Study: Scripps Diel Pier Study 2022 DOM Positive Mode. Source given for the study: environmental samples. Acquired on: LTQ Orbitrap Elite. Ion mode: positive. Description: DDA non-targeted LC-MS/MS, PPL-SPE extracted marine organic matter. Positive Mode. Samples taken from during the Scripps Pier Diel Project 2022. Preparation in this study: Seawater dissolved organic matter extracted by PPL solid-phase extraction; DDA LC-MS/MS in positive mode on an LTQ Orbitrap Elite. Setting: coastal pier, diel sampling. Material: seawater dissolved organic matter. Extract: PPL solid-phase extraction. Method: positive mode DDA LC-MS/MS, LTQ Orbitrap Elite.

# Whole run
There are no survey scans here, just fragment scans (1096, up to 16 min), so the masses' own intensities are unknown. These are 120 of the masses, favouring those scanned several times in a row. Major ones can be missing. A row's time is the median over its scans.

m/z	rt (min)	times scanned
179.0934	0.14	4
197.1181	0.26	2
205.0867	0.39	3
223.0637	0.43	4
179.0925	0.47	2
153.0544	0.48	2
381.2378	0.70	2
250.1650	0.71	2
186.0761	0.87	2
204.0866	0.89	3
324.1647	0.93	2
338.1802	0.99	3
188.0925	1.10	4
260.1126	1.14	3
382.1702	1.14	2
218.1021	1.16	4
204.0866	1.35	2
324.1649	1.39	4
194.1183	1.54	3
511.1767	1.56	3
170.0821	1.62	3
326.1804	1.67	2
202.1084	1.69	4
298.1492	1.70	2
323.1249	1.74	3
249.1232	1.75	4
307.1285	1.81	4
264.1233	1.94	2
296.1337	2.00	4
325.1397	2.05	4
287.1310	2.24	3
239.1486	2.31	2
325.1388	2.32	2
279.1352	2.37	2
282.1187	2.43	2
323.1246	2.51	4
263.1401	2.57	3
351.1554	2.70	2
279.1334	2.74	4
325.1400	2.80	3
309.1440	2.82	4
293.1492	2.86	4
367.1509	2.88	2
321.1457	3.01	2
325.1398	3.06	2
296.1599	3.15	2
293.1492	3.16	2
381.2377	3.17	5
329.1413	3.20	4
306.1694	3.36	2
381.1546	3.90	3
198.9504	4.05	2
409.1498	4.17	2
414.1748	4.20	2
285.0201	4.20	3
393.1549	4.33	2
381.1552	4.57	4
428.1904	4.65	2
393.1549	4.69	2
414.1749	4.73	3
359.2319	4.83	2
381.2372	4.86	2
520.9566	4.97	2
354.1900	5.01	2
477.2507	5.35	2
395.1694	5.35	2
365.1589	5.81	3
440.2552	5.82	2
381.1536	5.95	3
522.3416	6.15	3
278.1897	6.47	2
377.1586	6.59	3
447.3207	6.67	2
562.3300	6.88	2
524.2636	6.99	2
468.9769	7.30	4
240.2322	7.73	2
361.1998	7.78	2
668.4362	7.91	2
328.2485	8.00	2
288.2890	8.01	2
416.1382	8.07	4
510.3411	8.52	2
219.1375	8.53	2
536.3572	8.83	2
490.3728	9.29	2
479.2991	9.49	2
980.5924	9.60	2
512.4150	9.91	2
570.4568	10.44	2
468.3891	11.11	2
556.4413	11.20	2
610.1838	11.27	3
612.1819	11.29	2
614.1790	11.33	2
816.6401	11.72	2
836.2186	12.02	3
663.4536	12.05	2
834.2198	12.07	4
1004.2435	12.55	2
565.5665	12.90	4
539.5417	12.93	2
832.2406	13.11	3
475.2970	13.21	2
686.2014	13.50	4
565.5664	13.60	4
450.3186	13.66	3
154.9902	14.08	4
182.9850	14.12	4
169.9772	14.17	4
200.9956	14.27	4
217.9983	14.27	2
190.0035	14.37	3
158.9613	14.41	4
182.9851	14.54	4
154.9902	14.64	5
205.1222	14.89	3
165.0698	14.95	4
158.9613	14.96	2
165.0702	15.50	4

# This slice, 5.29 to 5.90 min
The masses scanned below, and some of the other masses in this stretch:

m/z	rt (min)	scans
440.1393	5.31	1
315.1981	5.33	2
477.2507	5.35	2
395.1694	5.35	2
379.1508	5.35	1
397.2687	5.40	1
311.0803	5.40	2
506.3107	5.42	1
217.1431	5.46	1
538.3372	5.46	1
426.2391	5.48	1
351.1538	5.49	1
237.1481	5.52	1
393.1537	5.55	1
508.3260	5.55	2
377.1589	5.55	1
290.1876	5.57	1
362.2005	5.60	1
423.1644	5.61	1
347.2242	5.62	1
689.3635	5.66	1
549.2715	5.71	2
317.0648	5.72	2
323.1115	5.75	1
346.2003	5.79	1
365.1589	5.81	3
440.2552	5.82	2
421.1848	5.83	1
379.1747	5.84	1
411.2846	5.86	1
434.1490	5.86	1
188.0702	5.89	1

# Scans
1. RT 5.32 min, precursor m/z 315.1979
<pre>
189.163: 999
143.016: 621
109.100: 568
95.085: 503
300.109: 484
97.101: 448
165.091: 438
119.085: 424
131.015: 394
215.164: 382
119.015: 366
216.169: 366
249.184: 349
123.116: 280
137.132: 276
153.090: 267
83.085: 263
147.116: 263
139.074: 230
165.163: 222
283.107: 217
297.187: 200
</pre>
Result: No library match. Tentative formulas, best first: C17H31O3S+, score 0.39. Losses from the precursor: H2O to 297.187. Low-mass fragments fit 165.163 C12H21+, 137.132 C10H17+, 123.116 C9H15+, 109.100 C8H13+, 97.101 C7H13+, 95.085 C7H11+, 83.085 C6H11+.

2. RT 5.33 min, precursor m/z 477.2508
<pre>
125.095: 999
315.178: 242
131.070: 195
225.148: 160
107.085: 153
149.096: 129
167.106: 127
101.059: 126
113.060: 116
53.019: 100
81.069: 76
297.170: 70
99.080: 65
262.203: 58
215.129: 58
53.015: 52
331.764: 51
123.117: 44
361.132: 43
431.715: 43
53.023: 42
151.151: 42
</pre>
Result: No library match. No confident formula. Low-mass fragments fit 167.106 C10H15O2+, 149.096 C10H13O+, 131.070 C6H11O3+, 125.095 C8H13O+, 113.060 C6H9O2+, 107.085 C8H11+, 101.059 C5H9O2+, 99.080 C6H11O+, 81.069 C6H9+.

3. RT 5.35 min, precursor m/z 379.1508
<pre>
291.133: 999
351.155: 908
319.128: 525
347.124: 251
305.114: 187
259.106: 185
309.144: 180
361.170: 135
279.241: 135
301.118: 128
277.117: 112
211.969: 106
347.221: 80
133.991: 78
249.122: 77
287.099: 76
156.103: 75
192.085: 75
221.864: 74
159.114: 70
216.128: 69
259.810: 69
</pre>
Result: Tentative composition C18H23N2O7+. Confidence 0.82.
Peak assignments:
  m/z 192.085 C7H14NO5+ (loss of C11H9NO2)
  m/z 249.122 C13H17N2O3+ (loss of C5H6O4)
  m/z 259.106 C14H15N2O3+ (loss of C4H8O4)
  m/z 277.117 C14H17N2O4+ (loss of C4H6O3)
  m/z 291.133 C15H19N2O4+ (loss of C3H4O3)
  m/z 301.118 C16H17N2O4+ (loss of C2H6O3)
  m/z 309.144 C15H21N2O5+ (loss of C3H2O2)
  m/z 319.128 C16H19N2O5+ (loss of C2H4O2)
  m/z 347.124 C17H19N2O6+ (loss of CH4O)
  m/z 351.155 C17H23N2O6+ (loss of CO)

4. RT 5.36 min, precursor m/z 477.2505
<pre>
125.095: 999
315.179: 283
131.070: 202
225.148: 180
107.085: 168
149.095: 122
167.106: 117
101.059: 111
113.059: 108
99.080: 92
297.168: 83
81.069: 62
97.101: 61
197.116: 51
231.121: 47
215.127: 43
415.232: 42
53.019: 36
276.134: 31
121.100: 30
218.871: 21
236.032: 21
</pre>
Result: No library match. Tentative formulas, best first: C25H38N2O5P+, score 0.41. Low-mass fragments fit 149.095 C10H13O+, 131.070 C6H11O3+, 125.095 C8H13O+, 107.085 C8H11+, 99.080 C6H11O+, 97.101 C7H13+, 81.069 C6H9+.

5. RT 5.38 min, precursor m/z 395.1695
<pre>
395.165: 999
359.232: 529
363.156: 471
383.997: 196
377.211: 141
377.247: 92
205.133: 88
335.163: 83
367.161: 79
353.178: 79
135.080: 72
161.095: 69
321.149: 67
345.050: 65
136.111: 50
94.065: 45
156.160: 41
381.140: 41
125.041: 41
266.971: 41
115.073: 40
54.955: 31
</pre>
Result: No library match. No confident formula. Low-mass fragments fit 136.111 C9H14N+, 135.080 C9H11O+.

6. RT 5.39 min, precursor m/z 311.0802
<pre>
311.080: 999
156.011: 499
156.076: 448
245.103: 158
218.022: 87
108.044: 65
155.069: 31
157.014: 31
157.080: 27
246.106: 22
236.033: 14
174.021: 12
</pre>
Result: C12H14N4O4S, seen as [M+H]+. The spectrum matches Sulfadimethoxine, COc1cc(NS(=O)(=O)c2ccc(N)cc2)nc(OC)n1 (MSI level 2). (Benzenoids > Benzene and substituted derivatives).
Peak assignments:
  m/z 108.044 C6H6NO+
  m/z 156.011 C6H6NO2S+ (*S(=O)(=O)c1ccc(N)cc1)
  m/z 156.076 C6H10N3O2+ (*Nc1cc(OC)nc(OC)n1)
  m/z 218.022 C6H8N3O4S+ (*S(=O)(=O)Nc1cc(OC)nc(OC)n1)
  m/z 245.103 C12H13N4O2+ (loss of H2O2S)
  m/z 311.080 C12H15N4O4S+ (precursor)

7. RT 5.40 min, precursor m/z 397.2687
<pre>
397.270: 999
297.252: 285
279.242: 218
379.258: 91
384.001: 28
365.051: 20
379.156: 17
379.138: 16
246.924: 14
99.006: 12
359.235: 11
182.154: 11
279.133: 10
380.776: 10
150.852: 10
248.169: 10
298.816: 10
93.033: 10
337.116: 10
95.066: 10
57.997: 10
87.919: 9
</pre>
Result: Tentative composition C21H37N2O5+. This scan alone may not settle the call. Confidence 0.74.
Peak assignments:
  m/z 99.006 C4H3O3+
  m/z 279.242 C17H31N2O+ (loss of C4H6O4)
  m/z 297.252 C17H33N2O2+ (loss of C4H4O3)
  m/z 379.258 C21H35N2O4+ (loss of H2O)
  m/z 397.270 C21H37N2O5+ (precursor)

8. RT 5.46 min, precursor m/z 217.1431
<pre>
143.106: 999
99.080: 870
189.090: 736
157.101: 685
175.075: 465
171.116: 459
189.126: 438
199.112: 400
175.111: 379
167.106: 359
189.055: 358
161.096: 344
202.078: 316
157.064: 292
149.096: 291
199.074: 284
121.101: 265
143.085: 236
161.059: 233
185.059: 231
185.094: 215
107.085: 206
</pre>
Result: Likely formula C11H20O4 ([M+H]+, ion C11H21O4+).

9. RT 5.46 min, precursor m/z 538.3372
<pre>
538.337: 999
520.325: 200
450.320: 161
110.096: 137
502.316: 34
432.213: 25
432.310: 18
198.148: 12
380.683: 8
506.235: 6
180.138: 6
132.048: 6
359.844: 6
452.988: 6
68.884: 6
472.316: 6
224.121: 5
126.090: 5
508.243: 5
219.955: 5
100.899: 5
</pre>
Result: Likely formula C29H47NO8 ([M+H]+, ion C29H48NO8+). Confidence 0.91. Likely class: Steroids and steroid derivatives.
Peak assignments:
  m/z 110.096 C7H12N+
  m/z 198.148 C11H20NO2+
  m/z 432.310 C26H42NO4+ (loss of C3H6O4)
  m/z 450.320 C26H44NO5+ (loss of C3H4O3)
  m/z 502.316 C29H44NO6+ (loss of 2 H2O)
  m/z 520.325 C29H46NO7+ (loss of H2O)
  m/z 538.337 C29H48NO8+ (precursor)
Candidates for C29H47NO8 [M+H]+, with the chance of each:
  Sabadine, CC(=O)OC1CCC2(C)C(CCC3C2CC2(O)C4CN5CC(C)CCC5C(C)(O)C4(O)C(O)CC32O)C1O, p=0.50
  other, p=0.50

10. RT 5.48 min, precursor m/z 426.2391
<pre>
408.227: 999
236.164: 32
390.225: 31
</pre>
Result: Tentative composition C23H37ClNO4+. Confidence 0.54.
Peak assignments:
  m/z 408.227 C23H35ClNO3+ (loss of H2O)
Candidates for C23H36ClNO4 [M+H]+, with the chance of each:
  CC(=CCC1CCCC2(CCCC2C(C)C=CC(O)C=C(Cl)CCO)N1)C(=O)O, p=0.41
  other, p=0.59

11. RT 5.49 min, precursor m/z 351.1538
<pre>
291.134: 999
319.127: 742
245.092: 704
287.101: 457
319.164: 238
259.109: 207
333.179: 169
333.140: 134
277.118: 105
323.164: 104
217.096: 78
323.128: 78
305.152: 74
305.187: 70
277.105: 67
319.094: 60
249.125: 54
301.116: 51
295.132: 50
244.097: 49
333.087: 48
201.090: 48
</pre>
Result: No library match. Tentative formulas, best first: C17H23N2O6+, score 0.72; C13H29NaO7P+, score 0.27. The first would be C17H22N2O6 as [M+H]+. Under C17H23N2O6+: assigned ions: 319.127 C16H19N2O5+, 301.116 C16H17N2O4+, 291.134 C15H19N2O4+, 287.101 C15H15N2O4+, 277.118 C14H17N2O4+, 277.105 C15H17O5+, 245.092 C13H13N2O3+, 244.097 C14H14NO3+, 217.096 C12H13N2O2+, 201.090 C13H13O2+. Losses from the precursor: CH4O to 319.127.

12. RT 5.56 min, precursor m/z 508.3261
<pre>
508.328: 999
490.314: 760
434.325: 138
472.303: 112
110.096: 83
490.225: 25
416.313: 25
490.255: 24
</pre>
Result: Composition C28H46NO7+; not identified further. Confidence 1.00.
Peak assignments:
  m/z 110.096 C7H12N+
  m/z 434.325 C26H44NO4+ (loss of C2H2O3)
  m/z 472.303 C28H42NO5+ (loss of 2 H2O)
  m/z 490.314 C28H44NO6+ (loss of H2O)
  m/z 508.328 C28H46NO7+ (precursor)

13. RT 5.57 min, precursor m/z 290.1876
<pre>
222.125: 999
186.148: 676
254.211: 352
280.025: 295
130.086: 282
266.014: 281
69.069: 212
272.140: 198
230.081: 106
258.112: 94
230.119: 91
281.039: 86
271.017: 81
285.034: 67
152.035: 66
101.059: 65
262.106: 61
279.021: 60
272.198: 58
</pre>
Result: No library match. No confident formula. Losses from the precursor: HCl to 254.211, C5H8 to 222.125. Low-mass fragments fit 130.086 C6H12NO2+, 101.059 C5H9O2+, 69.069 C5H9+.

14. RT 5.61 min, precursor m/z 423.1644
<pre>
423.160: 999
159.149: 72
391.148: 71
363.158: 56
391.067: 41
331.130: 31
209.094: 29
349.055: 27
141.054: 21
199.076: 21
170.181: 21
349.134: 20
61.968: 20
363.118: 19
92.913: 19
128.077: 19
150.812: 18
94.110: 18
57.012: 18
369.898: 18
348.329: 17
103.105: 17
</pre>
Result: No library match. No confident formula. Low-mass fragments fit 159.149 C8H19N2O+, 141.054 C7H9O3+.

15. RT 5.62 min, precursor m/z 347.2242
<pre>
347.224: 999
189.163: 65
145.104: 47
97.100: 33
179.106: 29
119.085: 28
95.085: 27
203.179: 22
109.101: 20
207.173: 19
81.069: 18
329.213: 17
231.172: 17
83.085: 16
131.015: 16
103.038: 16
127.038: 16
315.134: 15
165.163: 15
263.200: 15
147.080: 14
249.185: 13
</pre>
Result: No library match. Tentative formulas, best first: C18H35O4S+, score 0.60. The first would be C18H34O4S as [M+H]+. Under C18H35O4S+: assigned product ions: 329.213 C18H33O3S+, 263.200 C17H27O2+, 207.173 C14H23O+, 203.179 C15H23+, 189.163 C14H21+, 179.106 C11H15O2+, 165.163 C12H21+, 147.080 C10H11O+, 145.104 C8H17S+, 131.015 C5H7O2S+, 127.038 C6H7O3+, 119.085 C9H11+, 109.101 C8H13+, 103.038 C4H7O3+, 97.100 C7H13+, 95.085 C7H11+, 83.085 C6H11+, 81.069 C6H9+. Losses from the precursor: H2O to 329.213.

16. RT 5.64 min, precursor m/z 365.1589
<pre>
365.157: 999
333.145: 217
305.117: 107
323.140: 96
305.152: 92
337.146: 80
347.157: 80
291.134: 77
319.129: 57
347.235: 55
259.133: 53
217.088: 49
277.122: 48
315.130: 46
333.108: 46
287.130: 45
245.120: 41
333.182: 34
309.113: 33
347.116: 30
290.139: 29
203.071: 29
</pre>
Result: Tentative composition C19H25O7+. This scan alone may not settle the call.

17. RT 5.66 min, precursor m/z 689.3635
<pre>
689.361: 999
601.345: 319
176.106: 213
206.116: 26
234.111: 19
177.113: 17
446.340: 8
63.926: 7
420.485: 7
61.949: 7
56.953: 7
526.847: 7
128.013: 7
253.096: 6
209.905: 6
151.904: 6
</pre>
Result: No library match. Tentative formulas, best first: C36H53N2O11+, score 0.11.

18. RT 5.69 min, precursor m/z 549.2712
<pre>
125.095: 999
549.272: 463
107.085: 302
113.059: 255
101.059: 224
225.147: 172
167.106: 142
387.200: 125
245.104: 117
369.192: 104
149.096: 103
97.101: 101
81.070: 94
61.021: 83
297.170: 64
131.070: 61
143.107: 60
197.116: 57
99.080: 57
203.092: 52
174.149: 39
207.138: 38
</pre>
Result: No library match. No confident formula. Low-mass fragments fit 149.096 C10H13O+, 131.070 C6H11O3+, 125.095 C8H13O+, 107.085 C8H11+, 101.059 C5H9O2+, 99.080 C6H11O+, 97.101 C7H13+, 81.070 C6H9+.

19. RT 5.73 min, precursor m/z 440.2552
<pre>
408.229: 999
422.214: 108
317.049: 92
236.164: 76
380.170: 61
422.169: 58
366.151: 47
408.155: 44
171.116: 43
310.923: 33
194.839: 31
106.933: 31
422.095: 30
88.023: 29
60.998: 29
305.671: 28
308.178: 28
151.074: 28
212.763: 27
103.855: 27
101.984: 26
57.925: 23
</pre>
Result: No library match. Tentative formulas, best first: C23H39NO5P+, score 0.18. Losses from the precursor: CH4O to 408.229.

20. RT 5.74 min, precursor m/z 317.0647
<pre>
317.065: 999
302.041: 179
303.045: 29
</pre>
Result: Composition C16H13O7+; not identified further. Confidence 1.00. Likely class: Flavonoids.
Peak assignments:
  m/z 302.041 C15H10O7+•
  m/z 317.065 C16H13O7+ (precursor)

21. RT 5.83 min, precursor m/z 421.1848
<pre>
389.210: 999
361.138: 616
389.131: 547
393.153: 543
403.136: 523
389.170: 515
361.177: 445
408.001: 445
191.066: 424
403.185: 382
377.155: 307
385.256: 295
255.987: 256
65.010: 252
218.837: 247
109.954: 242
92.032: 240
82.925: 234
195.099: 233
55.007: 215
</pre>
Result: Composition C22H29O8+; not identified further. This scan alone may not settle the call.

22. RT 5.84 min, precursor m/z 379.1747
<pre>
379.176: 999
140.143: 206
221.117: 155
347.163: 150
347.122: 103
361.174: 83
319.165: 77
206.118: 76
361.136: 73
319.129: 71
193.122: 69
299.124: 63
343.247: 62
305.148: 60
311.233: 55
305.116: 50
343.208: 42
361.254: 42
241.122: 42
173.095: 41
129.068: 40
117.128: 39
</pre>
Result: Tentative composition C20H27O7+. This scan alone may not settle the call.

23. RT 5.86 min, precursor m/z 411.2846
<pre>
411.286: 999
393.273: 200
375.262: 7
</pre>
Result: Composition C22H39N2O5+; not identified further. Confidence 0.97.
Peak assignments:
  m/z 393.273 C22H37N2O4+ (loss of H2O)
  m/z 411.286 C22H39N2O5+ (precursor)

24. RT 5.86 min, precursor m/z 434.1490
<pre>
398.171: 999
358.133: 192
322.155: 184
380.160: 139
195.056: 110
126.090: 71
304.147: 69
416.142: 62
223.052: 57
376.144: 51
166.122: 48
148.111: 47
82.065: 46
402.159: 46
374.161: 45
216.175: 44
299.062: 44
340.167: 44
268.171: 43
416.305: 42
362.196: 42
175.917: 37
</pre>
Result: Tentative composition C20H30Cl2NO5+. Confidence 0.51.
Peak assignments:
  m/z 82.065 C5H8N+
  m/z 126.090 C7H12NO+
  m/z 148.111 C10H14N+
  m/z 166.122 C10H16NO+
  m/z 195.056 C11H12ClO+
  m/z 322.155 C18H25ClNO2+ (loss of C2H5ClO3)
  m/z 340.167 C18H27ClNO3+ (loss of C2H3ClO2)
  m/z 358.133 C18H26Cl2NO2+ (loss of C2H4O3)
  m/z 380.160 C20H27ClNO4+
  m/z 398.171 C20H29ClNO5+ (loss of HCl)

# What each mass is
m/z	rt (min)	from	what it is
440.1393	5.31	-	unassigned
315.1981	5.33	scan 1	unassigned
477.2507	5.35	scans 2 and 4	unassigned
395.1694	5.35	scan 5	unassigned
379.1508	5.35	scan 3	tentatively C18H23N2O7+
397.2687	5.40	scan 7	tentatively C21H37N2O5+
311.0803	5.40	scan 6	putatively Sulfadimethoxine, C12H14N4O4S [M+H]+, often an added standard
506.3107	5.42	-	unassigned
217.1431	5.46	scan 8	probably C11H20O4 [M+H]+
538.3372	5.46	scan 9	probably C29H47NO8 [M+H]+
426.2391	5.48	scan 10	tentatively C23H37ClNO4+
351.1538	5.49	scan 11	unassigned
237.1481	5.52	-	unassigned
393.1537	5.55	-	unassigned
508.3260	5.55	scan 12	C28H46NO7+
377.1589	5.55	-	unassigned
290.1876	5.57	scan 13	unassigned
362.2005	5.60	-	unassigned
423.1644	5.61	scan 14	unassigned
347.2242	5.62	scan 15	unassigned
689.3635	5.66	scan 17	unassigned
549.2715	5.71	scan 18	unassigned
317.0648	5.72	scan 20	C16H13O7+
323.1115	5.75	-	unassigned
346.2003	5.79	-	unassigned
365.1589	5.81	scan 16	tentatively C19H25O7+
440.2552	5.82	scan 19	unassigned
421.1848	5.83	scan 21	probably C22H29O8+
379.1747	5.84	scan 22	tentatively C20H27O7+
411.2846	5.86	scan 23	C22H39N2O5+
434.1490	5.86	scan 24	tentatively C20H30Cl2NO5+
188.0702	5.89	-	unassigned